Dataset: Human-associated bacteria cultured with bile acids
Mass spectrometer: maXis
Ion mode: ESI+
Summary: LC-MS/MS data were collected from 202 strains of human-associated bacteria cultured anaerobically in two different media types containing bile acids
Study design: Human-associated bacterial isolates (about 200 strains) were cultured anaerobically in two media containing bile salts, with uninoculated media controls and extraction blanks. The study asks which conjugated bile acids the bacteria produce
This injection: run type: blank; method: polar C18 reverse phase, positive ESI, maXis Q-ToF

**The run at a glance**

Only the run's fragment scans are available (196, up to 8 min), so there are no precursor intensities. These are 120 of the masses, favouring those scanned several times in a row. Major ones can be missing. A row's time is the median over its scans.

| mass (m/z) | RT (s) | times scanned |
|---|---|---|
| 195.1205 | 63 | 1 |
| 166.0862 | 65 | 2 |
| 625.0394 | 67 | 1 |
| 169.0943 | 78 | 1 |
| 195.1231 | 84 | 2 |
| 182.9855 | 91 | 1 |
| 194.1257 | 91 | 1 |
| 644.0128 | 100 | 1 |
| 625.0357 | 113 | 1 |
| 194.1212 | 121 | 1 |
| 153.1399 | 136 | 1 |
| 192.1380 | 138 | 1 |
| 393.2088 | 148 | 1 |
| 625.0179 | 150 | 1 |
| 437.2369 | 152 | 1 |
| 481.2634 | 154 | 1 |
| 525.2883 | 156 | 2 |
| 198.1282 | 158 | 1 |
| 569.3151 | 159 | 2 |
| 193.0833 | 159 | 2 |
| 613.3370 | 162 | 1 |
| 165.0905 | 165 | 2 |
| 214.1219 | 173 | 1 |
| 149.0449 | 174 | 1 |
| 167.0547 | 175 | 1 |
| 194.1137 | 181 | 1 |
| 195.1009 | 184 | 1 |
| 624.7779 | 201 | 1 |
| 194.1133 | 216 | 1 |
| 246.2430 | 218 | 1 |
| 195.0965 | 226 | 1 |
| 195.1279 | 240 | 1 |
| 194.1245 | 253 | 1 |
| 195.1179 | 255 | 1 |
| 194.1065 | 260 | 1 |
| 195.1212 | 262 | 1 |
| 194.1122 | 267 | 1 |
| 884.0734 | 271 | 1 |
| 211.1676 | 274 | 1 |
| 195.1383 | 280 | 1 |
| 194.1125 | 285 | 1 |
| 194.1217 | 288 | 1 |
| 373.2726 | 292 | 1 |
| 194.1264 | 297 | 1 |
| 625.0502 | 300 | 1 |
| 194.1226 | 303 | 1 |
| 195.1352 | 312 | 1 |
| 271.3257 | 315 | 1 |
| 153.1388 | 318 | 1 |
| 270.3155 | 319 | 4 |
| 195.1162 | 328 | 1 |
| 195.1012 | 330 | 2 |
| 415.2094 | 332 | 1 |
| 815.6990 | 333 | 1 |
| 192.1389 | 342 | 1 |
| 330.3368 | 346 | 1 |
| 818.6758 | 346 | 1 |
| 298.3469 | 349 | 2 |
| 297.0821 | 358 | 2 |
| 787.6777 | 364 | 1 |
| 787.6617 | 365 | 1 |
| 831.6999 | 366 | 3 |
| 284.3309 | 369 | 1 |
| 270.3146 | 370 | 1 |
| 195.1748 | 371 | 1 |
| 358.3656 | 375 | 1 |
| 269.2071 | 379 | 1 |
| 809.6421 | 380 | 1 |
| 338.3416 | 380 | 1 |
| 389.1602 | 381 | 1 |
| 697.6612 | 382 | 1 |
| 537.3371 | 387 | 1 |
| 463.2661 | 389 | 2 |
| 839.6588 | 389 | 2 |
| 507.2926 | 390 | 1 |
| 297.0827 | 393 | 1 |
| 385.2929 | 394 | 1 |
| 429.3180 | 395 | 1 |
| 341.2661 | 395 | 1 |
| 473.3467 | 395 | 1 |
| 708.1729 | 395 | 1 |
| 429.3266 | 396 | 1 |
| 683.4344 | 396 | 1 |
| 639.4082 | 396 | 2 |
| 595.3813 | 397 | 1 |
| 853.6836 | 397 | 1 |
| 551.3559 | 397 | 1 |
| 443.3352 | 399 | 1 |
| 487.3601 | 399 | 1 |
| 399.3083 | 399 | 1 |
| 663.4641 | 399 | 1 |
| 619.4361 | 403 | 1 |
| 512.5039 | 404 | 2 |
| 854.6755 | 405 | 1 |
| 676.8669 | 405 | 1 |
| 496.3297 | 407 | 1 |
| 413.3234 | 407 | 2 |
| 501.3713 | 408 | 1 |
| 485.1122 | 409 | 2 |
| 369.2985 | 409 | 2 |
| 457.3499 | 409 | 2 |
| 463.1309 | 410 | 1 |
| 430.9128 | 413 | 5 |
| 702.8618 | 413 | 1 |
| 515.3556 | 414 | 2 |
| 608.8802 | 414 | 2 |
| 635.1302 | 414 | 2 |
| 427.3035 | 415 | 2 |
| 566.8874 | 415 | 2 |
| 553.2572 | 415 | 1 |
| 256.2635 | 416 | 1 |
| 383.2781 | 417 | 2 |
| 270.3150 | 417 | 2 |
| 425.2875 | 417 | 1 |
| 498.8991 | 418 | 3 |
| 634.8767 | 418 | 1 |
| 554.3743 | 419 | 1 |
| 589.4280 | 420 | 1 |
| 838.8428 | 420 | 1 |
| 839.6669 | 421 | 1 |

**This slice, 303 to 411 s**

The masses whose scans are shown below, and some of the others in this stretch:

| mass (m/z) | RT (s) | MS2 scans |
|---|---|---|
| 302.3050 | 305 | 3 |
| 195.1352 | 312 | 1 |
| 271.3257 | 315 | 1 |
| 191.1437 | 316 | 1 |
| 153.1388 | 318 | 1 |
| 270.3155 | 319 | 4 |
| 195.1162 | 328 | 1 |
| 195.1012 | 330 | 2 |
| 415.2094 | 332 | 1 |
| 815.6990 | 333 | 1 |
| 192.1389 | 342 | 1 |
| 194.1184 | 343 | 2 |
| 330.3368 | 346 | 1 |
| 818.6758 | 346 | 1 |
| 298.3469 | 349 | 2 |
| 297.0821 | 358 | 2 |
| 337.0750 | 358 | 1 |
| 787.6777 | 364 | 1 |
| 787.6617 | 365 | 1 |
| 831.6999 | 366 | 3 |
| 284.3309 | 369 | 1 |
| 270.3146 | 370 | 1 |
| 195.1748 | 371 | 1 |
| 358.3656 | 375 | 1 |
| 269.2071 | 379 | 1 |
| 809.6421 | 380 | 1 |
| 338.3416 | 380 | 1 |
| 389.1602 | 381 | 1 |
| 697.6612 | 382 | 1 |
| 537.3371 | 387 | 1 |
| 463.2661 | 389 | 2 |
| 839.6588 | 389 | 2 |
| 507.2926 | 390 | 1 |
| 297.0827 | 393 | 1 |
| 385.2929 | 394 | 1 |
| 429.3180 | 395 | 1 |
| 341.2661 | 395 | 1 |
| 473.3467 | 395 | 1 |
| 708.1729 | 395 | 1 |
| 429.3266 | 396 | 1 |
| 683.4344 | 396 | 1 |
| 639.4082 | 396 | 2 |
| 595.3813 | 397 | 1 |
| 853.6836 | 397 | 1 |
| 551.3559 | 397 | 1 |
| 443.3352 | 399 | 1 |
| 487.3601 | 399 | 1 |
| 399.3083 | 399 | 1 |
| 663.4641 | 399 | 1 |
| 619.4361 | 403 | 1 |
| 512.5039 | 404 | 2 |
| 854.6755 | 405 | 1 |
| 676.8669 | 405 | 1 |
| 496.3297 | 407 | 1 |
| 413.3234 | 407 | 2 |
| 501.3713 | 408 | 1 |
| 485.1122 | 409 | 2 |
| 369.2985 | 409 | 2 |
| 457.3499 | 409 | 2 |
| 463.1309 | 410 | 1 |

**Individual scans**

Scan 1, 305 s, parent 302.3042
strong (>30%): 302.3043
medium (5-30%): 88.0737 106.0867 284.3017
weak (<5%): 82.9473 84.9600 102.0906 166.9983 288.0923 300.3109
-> Ion formula probably C18H40NO2+.

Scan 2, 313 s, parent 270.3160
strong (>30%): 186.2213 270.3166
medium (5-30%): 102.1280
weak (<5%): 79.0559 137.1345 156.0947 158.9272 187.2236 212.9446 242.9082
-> The ion is C18H40N+. Confidence 0.99. Likely class: Organonitrogen compounds.
Peak formulas, by exact mass:
270.3166: C18H40N+ (precursor)
186.2213: C12H28N+ loss of C6H12
102.1280: C6H16N+ loss of C12H24

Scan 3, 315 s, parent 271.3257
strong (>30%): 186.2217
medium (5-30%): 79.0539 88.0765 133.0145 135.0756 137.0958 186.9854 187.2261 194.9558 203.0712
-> Unassigned.

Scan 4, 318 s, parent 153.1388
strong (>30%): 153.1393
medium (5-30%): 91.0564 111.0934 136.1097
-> Ion formula probably C9H17N2+.

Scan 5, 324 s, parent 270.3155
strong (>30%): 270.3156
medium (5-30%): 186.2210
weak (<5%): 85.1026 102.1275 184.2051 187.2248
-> The ion is C18H40N+. Confidence 1.00. Likely class: Organonitrogen compounds.
Peak formulas, by exact mass:
270.3156: C18H40N+ (precursor)
186.2210: C12H28N+ loss of C6H12
184.2051: C12H26N+ loss of C6H14
102.1275: C6H16N+ loss of C12H24

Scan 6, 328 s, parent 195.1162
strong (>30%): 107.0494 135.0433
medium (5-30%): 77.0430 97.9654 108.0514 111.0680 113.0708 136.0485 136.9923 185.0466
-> Not annotated.

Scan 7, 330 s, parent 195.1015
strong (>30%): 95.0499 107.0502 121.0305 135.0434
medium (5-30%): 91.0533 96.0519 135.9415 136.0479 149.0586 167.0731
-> The ion is C11H15O3+. This scan alone may not settle the call.

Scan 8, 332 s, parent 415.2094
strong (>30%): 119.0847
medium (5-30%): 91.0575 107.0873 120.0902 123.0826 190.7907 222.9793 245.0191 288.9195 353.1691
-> Ion formula probably C22H32NaO6+. Confidence 0.59.
Peak formulas, by exact mass:
119.0847: C9H11+

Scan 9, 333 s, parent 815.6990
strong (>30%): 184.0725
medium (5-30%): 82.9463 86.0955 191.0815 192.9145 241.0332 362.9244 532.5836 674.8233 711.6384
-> Fragments are those of a sphingomyelin. Mass fits SM 42:1;O2, C47H95N2O6P, as [M+H]+.
Peak formulas, by exact mass:
532.5836: C37H74N+
191.0815: C10H11N2O2+
184.0725: C5H15NO4P+
86.0955: C5H12N+

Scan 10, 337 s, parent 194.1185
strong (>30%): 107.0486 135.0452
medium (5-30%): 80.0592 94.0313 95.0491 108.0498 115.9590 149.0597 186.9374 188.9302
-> The ion is C11H16NO2+. This scan alone may not settle the call.

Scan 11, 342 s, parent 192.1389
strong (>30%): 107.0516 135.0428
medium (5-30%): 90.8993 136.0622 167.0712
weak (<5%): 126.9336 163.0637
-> Ion formula probably C12H18NO+. This spectrum alone may not be enough to confirm it. Some main peaks are unassigned, so the spectrum may be mixed.

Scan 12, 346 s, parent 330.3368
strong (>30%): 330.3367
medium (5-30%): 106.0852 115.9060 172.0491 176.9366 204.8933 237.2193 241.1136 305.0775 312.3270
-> The ion is C20H44NO2+.

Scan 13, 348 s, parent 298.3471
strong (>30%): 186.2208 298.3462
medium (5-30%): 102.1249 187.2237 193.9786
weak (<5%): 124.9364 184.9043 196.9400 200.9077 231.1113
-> The ion is C20H44N+. This scan alone may not settle the call.

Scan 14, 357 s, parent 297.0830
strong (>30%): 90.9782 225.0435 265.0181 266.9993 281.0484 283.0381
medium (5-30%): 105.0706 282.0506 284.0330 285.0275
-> Likely siloxane background ion. This scan alone may not settle the call. Confidence 0.93.

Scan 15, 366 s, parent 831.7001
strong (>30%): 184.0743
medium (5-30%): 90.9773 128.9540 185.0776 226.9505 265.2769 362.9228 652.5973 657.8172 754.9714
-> Ion formula probably C47H96N2O7P+. This scan alone may not settle the call.

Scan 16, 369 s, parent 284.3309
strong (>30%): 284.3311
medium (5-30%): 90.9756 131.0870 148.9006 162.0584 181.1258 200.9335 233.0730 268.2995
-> Ion formula probably C19H42N+.

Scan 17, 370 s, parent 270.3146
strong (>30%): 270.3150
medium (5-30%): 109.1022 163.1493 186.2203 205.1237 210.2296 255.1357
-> The ion is C18H40N+. This scan alone may not settle the call.

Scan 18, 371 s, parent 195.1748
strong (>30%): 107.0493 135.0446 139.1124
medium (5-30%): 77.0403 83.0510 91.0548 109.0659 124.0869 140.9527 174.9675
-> C13H23O+; most likely C13H22O as [M+H]+. No structure assigned. Some main peaks are unassigned, so the spectrum may be mixed.

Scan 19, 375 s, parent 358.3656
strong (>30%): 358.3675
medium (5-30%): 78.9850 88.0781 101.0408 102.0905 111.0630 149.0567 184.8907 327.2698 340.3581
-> Ion formula probably C22H48NO2+. This scan alone may not settle the call.

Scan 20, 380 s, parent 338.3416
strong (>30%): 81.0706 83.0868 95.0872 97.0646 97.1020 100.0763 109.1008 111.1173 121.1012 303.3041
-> C22H44NO+; most likely C22H43NO as [M+H]+. No structure assigned. Confidence 0.81.
Peak formulas, by exact mass:
303.3041: C22H39+ loss of H2O + NH3
121.1012: C9H13+
111.1173: C8H15+
109.1008: C8H13+
100.0763: C5H10NO+
97.1020: C7H13+
97.0646: C6H9O+
81.0706: C6H9+
Chance of each structure for C22H43NO [M+H]+:
N-Cyclohexanecarbonylpentadecylamine, NCCCCCCCCCCCCCCCC(=O)C1CCCCC1, p=0.05
something else, p=0.95

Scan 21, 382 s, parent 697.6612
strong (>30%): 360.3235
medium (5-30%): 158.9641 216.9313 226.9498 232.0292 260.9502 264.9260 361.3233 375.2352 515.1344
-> Comes out with scan 20, and together they fit one molecule, C22H43NO, as [M+H]+ there and [2M+Na]+ here. That would make the ion C44H86N2NaO2+.
Peak formulas, by exact mass:
361.3233: C23H41N2O+
360.3235: C22H43NNaO+

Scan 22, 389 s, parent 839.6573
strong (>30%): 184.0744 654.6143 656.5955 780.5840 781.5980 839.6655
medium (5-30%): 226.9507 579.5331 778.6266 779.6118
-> Ion formula probably C46H93N2NaO7P+. Confidence 0.61.
Peak formulas, by exact mass:
839.6655: C46H93N2NaO7P+ (precursor)
780.5840: C43H84NNaO7P+ loss of C3H9N

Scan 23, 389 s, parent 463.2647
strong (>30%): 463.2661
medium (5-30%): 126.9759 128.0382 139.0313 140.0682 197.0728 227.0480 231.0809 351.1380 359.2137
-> Ion formula probably C24H40NaO7+. This scan alone may not settle the call.

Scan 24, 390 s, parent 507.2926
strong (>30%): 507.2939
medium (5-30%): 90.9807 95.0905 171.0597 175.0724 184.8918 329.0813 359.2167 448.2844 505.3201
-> Ion formula probably C26H44NaO8+. This scan alone may not settle the call.

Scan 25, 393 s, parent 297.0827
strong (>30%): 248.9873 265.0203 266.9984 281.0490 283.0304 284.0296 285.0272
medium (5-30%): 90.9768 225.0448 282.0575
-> Likely siloxane background ion. This scan alone may not settle the call. Confidence 0.93.

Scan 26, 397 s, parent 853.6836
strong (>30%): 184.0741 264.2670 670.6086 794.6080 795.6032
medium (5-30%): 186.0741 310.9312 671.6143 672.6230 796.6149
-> Ion formula probably C49H94N2O7P+. This scan alone may not settle the call. Confidence 0.72.
Peak formulas, by exact mass:
795.6032: C45H84N2O7P+ loss of C4H10
794.6080: C46H85NO7P+ loss of C3H9N
264.2670: C18H34N+
184.0741: C5H15NO4P+

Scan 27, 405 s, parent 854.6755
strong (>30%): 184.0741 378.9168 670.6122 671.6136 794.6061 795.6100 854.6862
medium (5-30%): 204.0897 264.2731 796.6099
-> Tentatively the lipid SM 42:1;O3 (C47H95N2O7P, [M+Na]+). What was isolated is the M+1 isotope of that ion. Confidence 0.51.

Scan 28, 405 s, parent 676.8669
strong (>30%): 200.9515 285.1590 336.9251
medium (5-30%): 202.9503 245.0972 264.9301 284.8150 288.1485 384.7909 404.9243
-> Likely inorganic or metal-containing ion. Confidence 0.65.

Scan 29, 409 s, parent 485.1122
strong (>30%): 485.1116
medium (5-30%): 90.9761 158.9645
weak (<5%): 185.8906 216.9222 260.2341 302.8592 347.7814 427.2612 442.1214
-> Ion formula probably C23H21F3N2NaO3S+. Another ion of the same compound would help confirm this.

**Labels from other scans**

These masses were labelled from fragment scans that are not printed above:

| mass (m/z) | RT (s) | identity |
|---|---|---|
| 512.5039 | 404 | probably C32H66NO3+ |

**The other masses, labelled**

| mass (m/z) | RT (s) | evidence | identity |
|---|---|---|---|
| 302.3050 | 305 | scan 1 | tentatively C18H40NO2+ |
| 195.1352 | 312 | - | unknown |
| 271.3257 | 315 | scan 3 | unknown |
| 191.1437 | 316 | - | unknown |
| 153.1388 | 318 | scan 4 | tentatively C9H17N2+ |
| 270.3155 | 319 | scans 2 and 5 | C18H40N+ |
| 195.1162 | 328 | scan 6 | unknown |
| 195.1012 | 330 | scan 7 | probably C11H15O3+ |
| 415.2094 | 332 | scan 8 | tentatively C22H32NaO6+ |
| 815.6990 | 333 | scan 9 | SM 42:1;O2, C47H95N2O6P [M+H]+ |
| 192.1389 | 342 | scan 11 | tentatively C12H18NO+ (the spectrum may be mixed) |
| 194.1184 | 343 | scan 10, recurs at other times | probably C11H16NO2+ (perhaps background, or a peak's tail) |
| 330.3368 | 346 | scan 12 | probably C20H44NO2+ |
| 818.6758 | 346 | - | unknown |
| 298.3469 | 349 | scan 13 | probably C20H44N+ |
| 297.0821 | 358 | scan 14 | probably a siloxane background ion |
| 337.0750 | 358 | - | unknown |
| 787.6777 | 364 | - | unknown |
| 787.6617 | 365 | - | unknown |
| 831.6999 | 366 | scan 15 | tentatively C47H96N2O7P+ |
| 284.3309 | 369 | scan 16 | tentatively C19H42N+ |
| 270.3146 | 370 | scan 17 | probably C18H40N+ |
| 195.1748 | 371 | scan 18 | probably C13H22O [M+H]+ (the spectrum may be mixed) |
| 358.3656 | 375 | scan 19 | tentatively C22H48NO2+ |
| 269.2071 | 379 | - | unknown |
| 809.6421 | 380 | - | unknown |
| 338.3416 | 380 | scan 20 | probably C22H43NO [M+H]+ |
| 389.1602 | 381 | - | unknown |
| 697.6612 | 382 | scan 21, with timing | probably [2M+Na]+ of the molecule that gives 338.3416 (C22H43NO) |
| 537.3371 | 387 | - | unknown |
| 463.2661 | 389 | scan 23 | tentatively C24H40NaO7+ |
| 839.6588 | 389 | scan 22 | tentatively C46H93N2NaO7P+ |
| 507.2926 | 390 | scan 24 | tentatively C26H44NaO8+ |
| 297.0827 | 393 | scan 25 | probably a siloxane background ion |
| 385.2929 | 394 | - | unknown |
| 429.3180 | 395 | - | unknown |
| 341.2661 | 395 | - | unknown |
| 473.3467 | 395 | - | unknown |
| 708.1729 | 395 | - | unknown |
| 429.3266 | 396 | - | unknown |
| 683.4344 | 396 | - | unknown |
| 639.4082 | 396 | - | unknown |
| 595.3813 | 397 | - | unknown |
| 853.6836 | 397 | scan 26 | tentatively C49H94N2O7P+ |
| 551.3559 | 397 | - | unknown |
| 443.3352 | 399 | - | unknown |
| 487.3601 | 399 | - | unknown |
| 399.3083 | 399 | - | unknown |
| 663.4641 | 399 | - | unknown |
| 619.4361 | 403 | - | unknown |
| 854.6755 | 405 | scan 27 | perhaps an isotope peak of C47H95N2NaO7P+ |
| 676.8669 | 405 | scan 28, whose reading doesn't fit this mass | unknown |
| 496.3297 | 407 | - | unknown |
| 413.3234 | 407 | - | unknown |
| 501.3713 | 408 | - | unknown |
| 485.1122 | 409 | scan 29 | tentatively C23H21F3N2NaO3S+ |
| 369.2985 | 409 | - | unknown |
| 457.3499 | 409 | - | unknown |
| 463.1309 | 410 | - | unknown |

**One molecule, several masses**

- At 380 s, 2 masses probably come from one molecule, C22H43NO: 338.3416 [M+H]+ and 697.6612 [2M+Na]+.